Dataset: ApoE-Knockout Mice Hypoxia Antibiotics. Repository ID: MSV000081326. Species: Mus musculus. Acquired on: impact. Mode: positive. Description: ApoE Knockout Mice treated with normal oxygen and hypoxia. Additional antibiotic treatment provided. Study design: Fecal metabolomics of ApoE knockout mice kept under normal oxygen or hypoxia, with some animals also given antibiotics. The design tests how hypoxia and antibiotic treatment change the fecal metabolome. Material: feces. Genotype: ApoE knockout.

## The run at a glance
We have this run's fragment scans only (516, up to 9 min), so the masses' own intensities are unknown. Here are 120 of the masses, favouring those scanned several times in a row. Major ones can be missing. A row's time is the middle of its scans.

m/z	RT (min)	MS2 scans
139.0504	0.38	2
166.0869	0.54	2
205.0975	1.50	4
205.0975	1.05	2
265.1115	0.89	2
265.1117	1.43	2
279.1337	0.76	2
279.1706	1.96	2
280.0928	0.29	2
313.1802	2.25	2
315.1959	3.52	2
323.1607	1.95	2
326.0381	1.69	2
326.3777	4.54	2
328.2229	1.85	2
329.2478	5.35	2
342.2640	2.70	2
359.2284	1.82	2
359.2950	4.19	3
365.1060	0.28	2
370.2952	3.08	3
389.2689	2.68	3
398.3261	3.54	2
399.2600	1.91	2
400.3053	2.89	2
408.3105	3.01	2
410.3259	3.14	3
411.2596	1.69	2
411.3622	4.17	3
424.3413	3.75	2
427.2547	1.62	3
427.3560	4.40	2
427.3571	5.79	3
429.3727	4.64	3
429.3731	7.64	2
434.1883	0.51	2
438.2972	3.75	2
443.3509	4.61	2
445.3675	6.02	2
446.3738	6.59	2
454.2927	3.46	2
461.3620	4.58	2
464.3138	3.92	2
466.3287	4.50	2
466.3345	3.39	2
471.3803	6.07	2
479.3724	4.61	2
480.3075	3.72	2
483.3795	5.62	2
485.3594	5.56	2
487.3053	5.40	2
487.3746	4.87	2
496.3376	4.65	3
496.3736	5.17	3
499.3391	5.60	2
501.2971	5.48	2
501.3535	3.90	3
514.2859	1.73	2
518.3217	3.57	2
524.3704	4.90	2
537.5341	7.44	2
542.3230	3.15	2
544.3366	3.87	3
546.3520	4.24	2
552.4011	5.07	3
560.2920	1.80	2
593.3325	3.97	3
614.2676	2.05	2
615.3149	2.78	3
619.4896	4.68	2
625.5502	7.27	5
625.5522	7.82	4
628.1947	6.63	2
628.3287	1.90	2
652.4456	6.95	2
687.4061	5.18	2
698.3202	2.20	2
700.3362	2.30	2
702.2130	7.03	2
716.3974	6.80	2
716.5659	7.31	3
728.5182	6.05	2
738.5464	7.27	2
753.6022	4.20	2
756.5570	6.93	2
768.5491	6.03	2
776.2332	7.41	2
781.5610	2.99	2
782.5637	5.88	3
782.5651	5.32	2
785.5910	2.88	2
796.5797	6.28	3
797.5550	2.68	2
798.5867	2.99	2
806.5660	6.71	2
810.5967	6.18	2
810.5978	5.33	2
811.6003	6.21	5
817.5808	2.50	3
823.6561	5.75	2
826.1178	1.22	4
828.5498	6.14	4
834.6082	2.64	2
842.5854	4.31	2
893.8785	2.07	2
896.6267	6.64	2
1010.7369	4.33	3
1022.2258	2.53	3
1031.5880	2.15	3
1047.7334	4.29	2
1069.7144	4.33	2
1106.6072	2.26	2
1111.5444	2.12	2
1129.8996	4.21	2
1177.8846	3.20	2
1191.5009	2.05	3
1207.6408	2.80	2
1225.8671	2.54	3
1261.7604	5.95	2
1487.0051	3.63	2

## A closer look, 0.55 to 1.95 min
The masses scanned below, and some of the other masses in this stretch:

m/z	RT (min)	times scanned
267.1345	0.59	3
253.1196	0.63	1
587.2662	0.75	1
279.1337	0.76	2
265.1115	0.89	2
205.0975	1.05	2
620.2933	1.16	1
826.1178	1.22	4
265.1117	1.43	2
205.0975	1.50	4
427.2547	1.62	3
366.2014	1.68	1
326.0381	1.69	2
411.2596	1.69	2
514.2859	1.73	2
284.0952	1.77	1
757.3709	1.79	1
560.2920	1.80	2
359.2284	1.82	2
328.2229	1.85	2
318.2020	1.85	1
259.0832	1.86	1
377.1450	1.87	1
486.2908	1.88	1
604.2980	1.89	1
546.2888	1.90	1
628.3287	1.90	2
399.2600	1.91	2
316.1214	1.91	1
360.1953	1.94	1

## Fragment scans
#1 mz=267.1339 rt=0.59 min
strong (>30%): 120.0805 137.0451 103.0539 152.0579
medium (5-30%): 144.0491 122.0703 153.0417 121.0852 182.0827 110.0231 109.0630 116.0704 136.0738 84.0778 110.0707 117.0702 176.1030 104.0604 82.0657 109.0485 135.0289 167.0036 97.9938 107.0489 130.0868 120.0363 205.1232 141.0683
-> C13H19N2O4+; most likely C13H18N2O4 as [M+H]+. No structure assigned. Likely class: Carboxylic acids and derivatives.
Peak formulas, by exact mass:
  182.0827 C9H12NO3+ loss of C4H7NO
  153.0417 C7H7NO3+•
  152.0579 C7H8N2O2+•
  130.0868 C6H12NO2+ loss of C7H7NO2
  120.0805 C8H10N+ loss of C5H9NO4
  117.0702 C9H9+ loss of C4H10N2O4
  116.0704 C5H10NO2+ loss of C8H9NO2
  110.0231 C5H4NO2+ loss of C8H15NO2
  109.0485 C3H9O4+ loss of C10H10N2
  107.0489 C7H7O+ loss of C6H12N2O3
  103.0539 C8H7+ loss of C5H12N2O4
  82.0657 C5H8N+ loss of C8H11NO4

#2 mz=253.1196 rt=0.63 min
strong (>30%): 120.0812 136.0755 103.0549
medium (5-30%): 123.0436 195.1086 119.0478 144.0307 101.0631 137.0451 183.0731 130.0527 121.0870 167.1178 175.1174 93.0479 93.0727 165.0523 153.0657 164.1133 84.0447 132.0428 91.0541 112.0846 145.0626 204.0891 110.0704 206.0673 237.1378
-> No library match. No formula scored well. Fragments with one fitting formula: 120.0812 C8H10N+, 103.0549 C8H7+, 91.0541 C7H7+, 84.0447 C4H6NO+. Often a marker: 120.0812 (phenylalanine immonium); isomers are possible.

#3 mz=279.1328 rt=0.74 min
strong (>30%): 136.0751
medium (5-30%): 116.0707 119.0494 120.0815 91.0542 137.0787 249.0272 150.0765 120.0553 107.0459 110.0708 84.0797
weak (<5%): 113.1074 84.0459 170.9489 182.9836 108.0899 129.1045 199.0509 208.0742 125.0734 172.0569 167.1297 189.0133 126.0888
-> C14H19N2O4+; most likely C14H18N2O4 as [M+H]+. No structure assigned. Likely class: Carboxylic acids and derivatives.
Peak formulas, by exact mass:
  199.0509 C11H7N2O2+
  150.0765 C5H12NO4+ loss of C9H7N
  136.0751 C8H10NO+ loss of C6H9NO3
  120.0815 C8H10N+ loss of C6H9NO4
  119.0494 C8H7O+ loss of C6H12N2O3
  116.0707 C5H10NO2+ loss of C9H9NO2
  113.1074 C6H13N2+ loss of C8H6O4
  107.0459 C2H7N2O3+ loss of C12H12O
  91.0542 C7H7+ loss of C7H12N2O4
  84.0797 C5H10N+ loss of C9H9NO4

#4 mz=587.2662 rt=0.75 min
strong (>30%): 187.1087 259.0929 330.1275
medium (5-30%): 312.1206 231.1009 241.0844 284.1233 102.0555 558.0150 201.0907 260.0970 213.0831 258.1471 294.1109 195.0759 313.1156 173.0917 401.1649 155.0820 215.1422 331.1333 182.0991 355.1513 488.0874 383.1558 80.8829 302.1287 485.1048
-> C24H39N6O11+; most likely C24H38N6O11 as [M+H]+. No structure assigned. Likely class: Polypeptides.
Possible structures for C24H38N6O11 [M+H]+ (probability):
  CC(NC(=O)C1CCCN1C(=O)C(C)NC(=O)C(C)NC(=O)C(CCC(=O)O)NC(=O)C(N)CCC(=O)O)C(=O)O (in silico), p=0.20
  not listed, p=0.80
Peak formulas, by exact mass:
  355.1513 C16H23N2O7+
  313.1156 C12H17N4O6+
  284.1233 C12H18N3O5+
  231.1009 C14H15O3+
  213.0831 C4H13N4O6+
  201.0907 C13H13O2+
  195.0759 C9H11N2O3+
  187.1087 C8H15N2O3+
  173.0917 C7H13N2O3+
  155.0820 C7H11N2O2+
  102.0555 C4H8NO2+

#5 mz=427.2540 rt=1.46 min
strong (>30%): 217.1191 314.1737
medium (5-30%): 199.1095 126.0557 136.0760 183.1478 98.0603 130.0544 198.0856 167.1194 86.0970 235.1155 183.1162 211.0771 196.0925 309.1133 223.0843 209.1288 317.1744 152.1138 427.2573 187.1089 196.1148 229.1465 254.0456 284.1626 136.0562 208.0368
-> Best ion formula, uncertain: C20H35N4O6+.
Possible structures for C20H34N4O6 [M+H]+ (probability):
  CCC(C)C(N)C(=O)N1CCCC1C(=O)N1CCCC1C(=O)NC(C(=O)O)C(C)O (in silico), p=0.06
  CC(C)CC(N)C(=O)N1CCCC1C(=O)N1CCCC1C(=O)NC(C(=O)O)C(C)O (in silico), p=0.05
  not listed, p=0.89
Peak formulas, by exact mass:
  427.2573 precursor
  217.1191 C9H17N2O4+
  211.0771 C14H11O2+
  209.1288 C11H17N2O2+
  199.1095 C12H13N3+•
  196.0925 C5H14N3O5+
  187.1089 C8H15N2O3+
  183.1162 C14H15+
  136.0760 C8H10NO+
  126.0557 C6H8NO2+
  98.0603 C5H8NO+
  86.0970 C5H12N+

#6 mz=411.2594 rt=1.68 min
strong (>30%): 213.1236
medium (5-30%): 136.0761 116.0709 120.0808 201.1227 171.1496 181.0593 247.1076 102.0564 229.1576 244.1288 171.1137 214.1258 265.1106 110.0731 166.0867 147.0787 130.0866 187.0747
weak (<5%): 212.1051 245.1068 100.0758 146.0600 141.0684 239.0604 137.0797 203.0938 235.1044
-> [M+H]+ of C20H34N4O5; a weak lead is CC(C)C(N)C(=O)NC(C(=O)N1CCCC1C(=O)N1CCCC1C(=O)O)C(C)C or something close to it. Likely class: Polypeptides. A better scan would help confirm this.
Peak formulas, by exact mass:
  244.1288 C10H18N3O4+ loss of C10H17NO
  235.1044 C7H15N4O5+ loss of C13H20
  213.1236 C10H17N2O3+ loss of C10H18N2O2
  203.0938 C10H11N4O+
  201.1227 C9H17N2O3+
  187.0747 C12H11O2+
  171.1496 C9H19N2O+
  171.1137 C8H15N2O2+
  166.0867 C9H12NO2+
  146.0600 C9H8NO+
  136.0761 C8H10NO+
  130.0866 C6H12NO2+
  120.0808 C8H10N+
  116.0709 C5H10NO2+
  100.0758 C5H10NO+

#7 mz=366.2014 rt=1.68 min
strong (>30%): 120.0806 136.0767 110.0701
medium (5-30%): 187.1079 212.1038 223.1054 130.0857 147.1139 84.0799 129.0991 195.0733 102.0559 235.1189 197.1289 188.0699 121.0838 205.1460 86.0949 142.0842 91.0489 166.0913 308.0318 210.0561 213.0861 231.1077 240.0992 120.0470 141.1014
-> Best ion formula, uncertain: C18H28N3O5+.
Peak formulas, by exact mass:
  240.0992 C10H14N3O4+ loss of C8H14O
  235.1189 C13H17NO3+•
  213.0861 C9H13N2O4+ loss of C9H15NO
  212.1038 C9H14N3O3+ loss of C9H14O2
  205.1460 C13H19NO+•
  197.1289 C10H17N2O2+ loss of C8H11NO3
  188.0699 C11H10NO2+ loss of C7H18N2O3
  187.1079 C8H15N2O3+ loss of C10H13NO2
  147.1139 C6H15N2O2+
  141.1014 C7H13N2O+
  136.0767 C8H10NO+
  130.0857 C6H12NO2+
  120.0806 C8H10N+
  102.0559 C4H8NO2+
  84.0799 C5H10N+

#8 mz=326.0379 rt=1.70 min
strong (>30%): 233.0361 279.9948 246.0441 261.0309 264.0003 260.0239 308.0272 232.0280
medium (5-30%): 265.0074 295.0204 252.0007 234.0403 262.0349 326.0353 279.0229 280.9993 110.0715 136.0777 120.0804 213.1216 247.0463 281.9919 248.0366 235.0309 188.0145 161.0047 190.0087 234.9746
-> [M+H]+ of C11H11N5O3S2, probably Urothion, CSc1c(C(O)CO)sc2nc3nc(N)[nH]c(=O)c3nc12.
Possible structures for C11H11N5O3S2 [M+H]+ (probability):
  Urothion, CSc1c(C(O)CO)sc2nc3nc(N)[nH]c(=O)c3nc12, p=0.77
  not listed, p=0.23
Peak formulas, by exact mass:
  326.0353 precursor
  308.0272 C11H10N5O2S2+ loss of H2O
  295.0204 C10H9N5O2S2+•
  279.9948 C9H6N5O2S2+ loss of C2H6O
  279.0229 C10H9N5OS2+•
  265.0074 C9H7N5OS2+•
  264.0003 C9H6N5OS2+ from *c1sc2nc3nc(N)[nH]c(=O)c3nc2c1SC
  261.0309 C10H7N5O2S+•
  260.0239 C10H6N5O2S+
  252.0007 C8H6N5OS2+ loss of C3H6O2
  246.0441 C10H8N5OS+ loss of CH4O2S
  233.0361 C9H7N5OS+•
  232.0280 C9H6N5OS+ loss of C2H6O2S
  120.0804 C8H10N+
  110.0715 C5H8N3+

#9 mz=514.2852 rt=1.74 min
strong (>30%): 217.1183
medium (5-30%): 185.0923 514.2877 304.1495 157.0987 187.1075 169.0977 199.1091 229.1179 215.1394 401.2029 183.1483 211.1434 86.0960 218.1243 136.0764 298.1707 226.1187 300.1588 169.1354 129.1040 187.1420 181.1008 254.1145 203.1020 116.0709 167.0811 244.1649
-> Best ion formula, uncertain: C23H40N5O8+. A better scan would help confirm this.
Peak formulas, by exact mass:
  514.2877 precursor
  401.2029 C17H29N4O7+ loss of C6H11NO
  304.1495 C12H22N3O6+
  298.1707 C9H24N5O6+
  254.1145 C11H16N3O4+
  244.1649 C11H22N3O3+
  229.1179 C10H17N2O4+
  226.1187 C10H16N3O3+
  217.1183 C9H17N2O4+
  215.1394 C10H19N2O3+
  211.1434 C11H19N2O2+
  203.1020 C8H15N2O4+
  199.1091 C9H15N2O3+
  187.1075 C8H15N2O3+
  185.0923 C8H13N2O3+
  181.1008 C14H13+
  169.0977 C8H13N2O2+
  167.0811 C8H11N2O2+
  136.0764 C8H10NO+
  116.0709 C5H10NO2+
  86.0960 C5H12N+

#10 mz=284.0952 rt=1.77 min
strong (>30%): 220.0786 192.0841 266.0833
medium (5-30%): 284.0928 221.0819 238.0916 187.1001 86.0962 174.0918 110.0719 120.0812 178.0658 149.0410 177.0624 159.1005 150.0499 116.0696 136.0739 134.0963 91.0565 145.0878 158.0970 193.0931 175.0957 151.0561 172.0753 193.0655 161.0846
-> C13H18NO4S+; most likely C13H17NO4S as [M+H]+. No structure assigned.
Peak formulas, by exact mass:
  284.0928 precursor
  266.0833 C13H16NO3S+ loss of H2O
  238.0916 C12H16NO2S+ loss of CH2O2
  220.0786 C12H14NOS+ loss of CH2O2 + H2O
  192.0841 C11H14NS+ loss of C2H4O4
  187.1001 C12H13NO+•
  178.0658 C13H8N+
  174.0918 C11H12NO+ loss of C2H6O3S
  172.0753 C11H10NO+
  158.0970 C11H12N+ loss of C2H6O4S
  149.0410 C9H9S+ loss of C4H9NO4
  134.0963 C9H12N+ loss of C4H6O4S
  120.0812 C8H10N+ loss of C5H8O4S
  116.0696 C5H10NO2+ loss of C8H8O2S
  86.0962 C5H12N+ loss of C8H6O4S

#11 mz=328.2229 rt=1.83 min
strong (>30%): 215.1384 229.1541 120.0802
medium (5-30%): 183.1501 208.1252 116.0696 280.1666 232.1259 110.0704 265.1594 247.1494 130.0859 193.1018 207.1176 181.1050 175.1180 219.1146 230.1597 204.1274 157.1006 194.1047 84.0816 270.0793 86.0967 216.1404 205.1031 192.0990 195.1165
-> Best ion formula, uncertain: C16H30N3O4+.
Peak formulas, by exact mass:
  280.1666 C14H22N3O3+
  229.1541 C11H21N2O3+ loss of C5H9NO
  215.1384 C10H19N2O3+ loss of C6H11NO
  195.1165 C15H15+
  194.1047 C10H14N2O2+•
  192.0990 C6H14N3O4+ loss of C10H16
  183.1501 C10H19N2O+ loss of C6H11NO3
  157.1006 C12H13+
  130.0859 C6H12NO2+ loss of C10H18N2O2
  120.0802 C8H10N+
  116.0696 C5H10NO2+
  110.0704 C5H8N3+
  86.0967 C5H12N+
  84.0816 C5H10N+

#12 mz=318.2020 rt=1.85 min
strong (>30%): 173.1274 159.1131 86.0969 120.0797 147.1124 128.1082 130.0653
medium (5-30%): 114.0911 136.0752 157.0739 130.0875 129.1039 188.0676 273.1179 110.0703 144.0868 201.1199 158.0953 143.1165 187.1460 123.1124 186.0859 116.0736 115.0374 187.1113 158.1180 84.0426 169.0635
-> Best ion formula, uncertain: C14H28N3O5+. A better scan would help confirm this.
Possible structures for C14H27N3O5 [M+H]+ (probability):
  Ser-Ile-Val, CCC(C)C(NC(=O)C(N)CO)C(=O)NC(C(=O)O)C(C)C, p=0.15
  Ser-Leu-Val, CC(C)CC(NC(=O)C(N)CO)C(=O)NC(C(=O)O)C(C)C, p=0.11
  Leu-Ser-Val, CC(C)CC(N)C(=O)NC(CO)C(=O)NC(C(=O)O)C(C)C, p=0.07
  Ile-Ser-Val, CCC(C)C(N)C(=O)NC(CO)C(=O)NC(C(=O)O)C(C)C, p=0.05
  not listed, p=0.62
Peak formulas, by exact mass:
  188.0676 C6H10N3O4+ loss of C8H18O
  187.1113 C13H15O+
  173.1274 C8H17N2O2+ loss of C6H11NO3
  159.1131 C7H15N2O2+ loss of C7H13NO3
  158.1180 C8H16NO2+ loss of C6H12N2O3
  147.1124 C6H15N2O2+ loss of C8H13NO3
  136.0752 C8H10NO+
  130.0875 C6H12NO2+ loss of C8H16N2O3
  130.0653 C9H8N+
  128.1082 C7H14NO+ loss of C7H14N2O4
  114.0911 C6H12NO+
  110.0703 C5H8N3+
  86.0969 C5H12N+

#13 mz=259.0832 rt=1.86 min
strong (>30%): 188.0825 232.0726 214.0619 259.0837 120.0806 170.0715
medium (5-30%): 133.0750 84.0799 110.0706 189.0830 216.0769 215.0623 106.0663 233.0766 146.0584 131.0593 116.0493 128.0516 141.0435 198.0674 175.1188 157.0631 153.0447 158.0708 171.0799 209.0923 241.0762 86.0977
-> Best ion formula, uncertain: C12H11N4O3+. A better scan would help confirm this.
Possible structures for C12H10N4O3 [M+H]+ (probability):
  11-hydroxylumichrome, Cc1cc2nc3[nH]c(=O)[nH]c(=O)c3nc2cc1CO, p=0.31
  not listed, p=0.69
Peak formulas, by exact mass:
  259.0837 precursor
  232.0726 C11H10N3O3+ loss of HCN
  216.0769 C11H10N3O2+ loss of HNCO
  214.0619 C11H8N3O2+ loss of CH3NO
  198.0674 C11H8N3O+ loss of CH3NO2
  188.0825 C10H10N3O+ loss of C2HNO2
  170.0715 C10H8N3+ loss of C2H3NO3
  158.0708 C9H8N3+ loss of C3H3NO3
  157.0631 C9H7N3+•
  146.0584 C7H6N4+•
  133.0750 C8H9N2+ loss of C4H2N2O3
  131.0593 C8H7N2+ loss of C4H4N2O3
  116.0493 C8H6N+ loss of C4H5N3O3
  106.0663 C7H8N+ loss of C5H3N3O3

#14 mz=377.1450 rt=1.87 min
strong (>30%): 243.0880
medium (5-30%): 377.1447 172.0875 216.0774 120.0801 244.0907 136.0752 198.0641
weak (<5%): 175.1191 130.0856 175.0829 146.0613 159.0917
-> [M+H]+ of C17H20N4O6, probably Riboflavin, Cc1cc2nc3c(=O)[nH]c(=O)nc-3n(CC(O)C(O)C(O)CO)c2cc1C. Likely class: Pteridines and derivatives.
Possible structures for C17H20N4O6 [M+H]+ (probability):
  Riboflavin, Cc1cc2nc3c(=O)[nH]c(=O)nc-3n(CC(O)C(O)C(O)CO)c2cc1C, p=0.86
  not listed, p=0.14
Peak formulas, by exact mass:
  377.1447 precursor
  216.0774 C11H10N3O2+ loss of C6H11NO4
  175.1191 C6H15N4O2+
  175.0829 C5H11N4O3+
  172.0875 C10H10N3+
  159.0917 C10H11N2+
  146.0613 C9H8NO+
  136.0752 C8H10NO+
  130.0856 C6H12NO2+
  120.0801 C8H10N+

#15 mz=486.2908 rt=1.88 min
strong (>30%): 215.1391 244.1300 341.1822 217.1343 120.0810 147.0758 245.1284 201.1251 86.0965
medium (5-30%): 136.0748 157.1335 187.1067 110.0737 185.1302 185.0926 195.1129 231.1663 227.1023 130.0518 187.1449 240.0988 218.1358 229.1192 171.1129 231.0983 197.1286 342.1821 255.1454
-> C22H40N5O7+; most likely C22H39N5O7 as [M+H]+. No structure assigned. Likely class: Polypeptides. A better scan would help confirm this.
Possible structures for C22H39N5O7 [M+H]+ (probability):
  CC(C)CC(N)C(=O)NC(C)C(=O)NC(CO)C(=O)N1CCCC1C(=O)NC(C(=O)O)C(C)C (in silico), p=0.07
  CC(C)CC(NC(=O)C(C)N)C(=O)NC(CO)C(=O)N1CCCC1C(=O)NC(C(=O)O)C(C)C (in silico), p=0.03
  not listed, p=0.90
Peak formulas, by exact mass:
  342.1821 C19H24N3O3+
  341.1822 C15H25N4O5+ loss of C7H15NO2
  245.1284 C14H17N2O2+
  244.1300 C10H18N3O4+
  240.0988 C10H14N3O4+
  231.0983 C9H15N2O5+
  229.1192 C10H17N2O4+
  227.1023 C10H15N2O4+
  217.1343 C13H17N2O+
  215.1391 C10H19N2O3+
  201.1251 C12H15N3+•
  197.1286 C10H17N2O2+
  195.1129 C10H15N2O2+
  187.1449 C9H19N2O2+
  185.0926 C8H13N2O3+
  171.1129 C8H15N2O2+
  157.1335 C8H17N2O+
  147.0758 C5H11N2O3+
  130.0518 C8H6N2+•
  120.0810 C8H10N+
  86.0965 C5H12N+

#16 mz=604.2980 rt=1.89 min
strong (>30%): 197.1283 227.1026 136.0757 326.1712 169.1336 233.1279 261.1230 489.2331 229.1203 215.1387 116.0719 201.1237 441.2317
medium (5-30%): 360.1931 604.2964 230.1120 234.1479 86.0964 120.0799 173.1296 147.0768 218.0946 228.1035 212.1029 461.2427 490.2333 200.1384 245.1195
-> [M+H]+ of C29H41N5O9; probably beta-casochemotide-1, CC(C)C(NC(=O)C1CCCN1C(=O)C(N)Cc1ccc(O)cc1)C(=O)NC(CCC(=O)O)C(=O)N1CCCC1C(=O)O or a near isomer. Likely class: Polypeptides.
Peak formulas, by exact mass:
  604.2964 precursor
  489.2331 C24H33N4O7+ loss of C5H9NO2
  360.1931 C19H26N3O4+
  326.1712 C15H24N3O5+
  261.1230 C14H17N2O3+
  245.1195 C18H15N+•
  233.1279 C13H17N2O2+
  229.1203 C13H15N3O+•
  227.1026 C10H15N2O4+
  218.0946 C13H14O3+•
  215.1387 C10H19N2O3+
  212.1029 C9H14N3O3+
  201.1237 C9H17N2O3+
  200.1384 C9H18N3O2+
  197.1283 C10H17N2O2+
  173.1296 C8H17N2O2+
  169.1336 C9H17N2O+
  147.0768 C5H11N2O3+
  136.0757 C8H10NO+
  120.0799 C8H10N+
  86.0964 C5H12N+

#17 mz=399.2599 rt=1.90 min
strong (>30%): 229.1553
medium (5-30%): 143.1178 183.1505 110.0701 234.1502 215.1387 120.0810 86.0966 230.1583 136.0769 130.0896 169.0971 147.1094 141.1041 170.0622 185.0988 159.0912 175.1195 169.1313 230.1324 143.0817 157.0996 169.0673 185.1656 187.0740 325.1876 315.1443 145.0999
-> Best ion formula, uncertain: C19H35N4O5+.
Possible structures for C19H34N4O5 [M+H]+ (probability):
  CCC(C)C(NC(=O)C1CCCN1C(=O)C(NC(=O)C(C)N)C(C)C)C(=O)O, p=0.21
  CCC(C)C(NC(=O)C1CCCN1C(=O)C(NC(=O)CN)C(C)CC)C(=O)O (in silico), p=0.03
  CCC(C)C(NC(=O)C1CCCN1C(=O)C(CC(C)C)NC(=O)CN)C(=O)O (in silico), p=0.03
  not listed, p=0.73
Peak formulas, by exact mass:
  325.1876 C15H25N4O4+ loss of C4H10O
  234.1502 C14H20NO2+ loss of C5H15N3O3
  229.1553 C11H21N2O3+ loss of C8H14N2O2
  215.1387 C10H19N2O3+ loss of C9H16N2O2
  185.1656 C10H21N2O+
  183.1505 C10H19N2O+
  175.1195 C6H15N4O2+
  169.0971 C8H13N2O2+
  159.0912 C10H11N2+
  143.1178 C7H15N2O+
  143.0817 C6H11N2O2+
  136.0769 C8H10NO+
  120.0810 C8H10N+
  86.0966 C5H12N+

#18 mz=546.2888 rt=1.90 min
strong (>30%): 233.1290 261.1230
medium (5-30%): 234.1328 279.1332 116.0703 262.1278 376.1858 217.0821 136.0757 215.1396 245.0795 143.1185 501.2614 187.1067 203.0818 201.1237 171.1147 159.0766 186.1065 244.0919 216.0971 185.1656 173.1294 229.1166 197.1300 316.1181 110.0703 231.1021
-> [M+H]+ of C27H39N5O7; a weak lead is CC(N)C(=O)NC(C(=O)N1CCCC1C(=O)NC(Cc1ccc(O)cc1)C(=O)N1CCCC1C(=O)O)C(C)C or something close to it. Likely class: Polypeptides.
Peak formulas, by exact mass:
  316.1181 C17H18NO5+
  279.1332 C14H19N2O4+
  261.1230 C14H17N2O3+
  244.0919 C9H14N3O5+
  233.1290 C13H17N2O2+
  231.1021 C14H15O3+
  217.0821 C8H13N2O5+
  216.0971 C8H14N3O4+
  215.1396 C10H19N2O3+
  203.0818 C11H11N2O2+
  201.1237 C9H17N2O3+
  197.1300 C10H17N2O2+
  185.1656 C10H21N2O+
  173.1294 C8H17N2O2+
  159.0766 C6H11N2O3+
  143.1185 C7H15N2O+
  136.0757 C8H10NO+
  116.0703 C5H10NO2+
  110.0703 C5H8N3+

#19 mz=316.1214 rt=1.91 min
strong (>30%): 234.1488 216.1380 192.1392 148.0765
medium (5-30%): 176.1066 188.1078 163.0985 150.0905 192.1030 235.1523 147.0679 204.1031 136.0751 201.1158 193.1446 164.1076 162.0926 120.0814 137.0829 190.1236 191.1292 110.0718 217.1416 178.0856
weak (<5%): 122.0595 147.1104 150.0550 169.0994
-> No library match. Formula candidates: C14H22NO5S+, score 0.58. If right, neutral C14H21NO5S, [M+H]+. Assuming C14H22NO5S+: assigned product ions: 234.1488 C14H20NO2+, 216.1380 C14H18NO+, 204.1031 C12H14NO2+, 192.1392 C12H18NO+, 192.1030 C11H14NO2+, 191.1292 C9H19O4+, 190.1236 C12H16NO+, 188.1078 C12H14NO+, 178.0856 C10H12NO2+, 176.1066 C11H14NO+, 164.1076 C10H14NO+, 162.0926 C10H12NO+, 150.0905 C9H12NO+, 150.0550 C8H8NO2+, 148.0765 C9H10NO+, 136.0751 C8H10NO+, 122.0595 C7H8NO+, 120.0814 C8H10N+.

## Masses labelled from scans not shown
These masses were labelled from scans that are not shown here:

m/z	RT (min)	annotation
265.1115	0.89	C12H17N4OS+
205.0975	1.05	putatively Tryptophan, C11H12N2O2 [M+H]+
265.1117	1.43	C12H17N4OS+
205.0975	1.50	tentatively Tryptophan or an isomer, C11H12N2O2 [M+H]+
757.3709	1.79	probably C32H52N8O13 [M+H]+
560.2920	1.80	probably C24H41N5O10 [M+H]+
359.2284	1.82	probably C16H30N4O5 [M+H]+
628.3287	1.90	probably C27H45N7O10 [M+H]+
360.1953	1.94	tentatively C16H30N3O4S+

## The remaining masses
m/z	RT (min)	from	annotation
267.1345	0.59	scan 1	probably C13H18N2O4 [M+H]+
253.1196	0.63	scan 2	not assigned
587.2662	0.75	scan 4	probably C24H38N6O11 [M+H]+
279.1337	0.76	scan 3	probably C14H18N2O4 [M+H]+
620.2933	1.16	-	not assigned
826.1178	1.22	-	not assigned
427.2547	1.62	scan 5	tentatively C20H35N4O6+
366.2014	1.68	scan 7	tentatively C18H28N3O5+
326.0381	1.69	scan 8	likely Urothion, C11H11N5O3S2 [M+H]+
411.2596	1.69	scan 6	tentatively CC(C)C(N)C(=O)NC(C(=O)N1CCCC1C(=O)N1CCCC1C(=O)O)C(C)C or an isomer, C20H34N4O5 [M+H]+
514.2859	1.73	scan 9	tentatively C23H40N5O8+
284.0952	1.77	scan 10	probably C13H17NO4S [M+H]+
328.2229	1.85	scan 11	tentatively C16H30N3O4+
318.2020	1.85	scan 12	tentatively C14H28N3O5+
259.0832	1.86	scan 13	tentatively C12H11N4O3+
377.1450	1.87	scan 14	likely Riboflavin, C17H20N4O6 [M+H]+
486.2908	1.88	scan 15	probably C22H39N5O7 [M+H]+
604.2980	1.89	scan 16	likely beta-casochemotide-1 or an isomer, C29H41N5O9 [M+H]+
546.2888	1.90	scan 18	tentatively CC(N)C(=O)NC(C(=O)N1CCCC1C(=O)NC(Cc1ccc(O)cc1)C(=O)N1CCCC1C(=O)O)C(C)C or an isomer, C27H39N5O7 [M+H]+
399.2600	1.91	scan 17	tentatively C19H35N4O5+
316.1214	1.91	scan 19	not assigned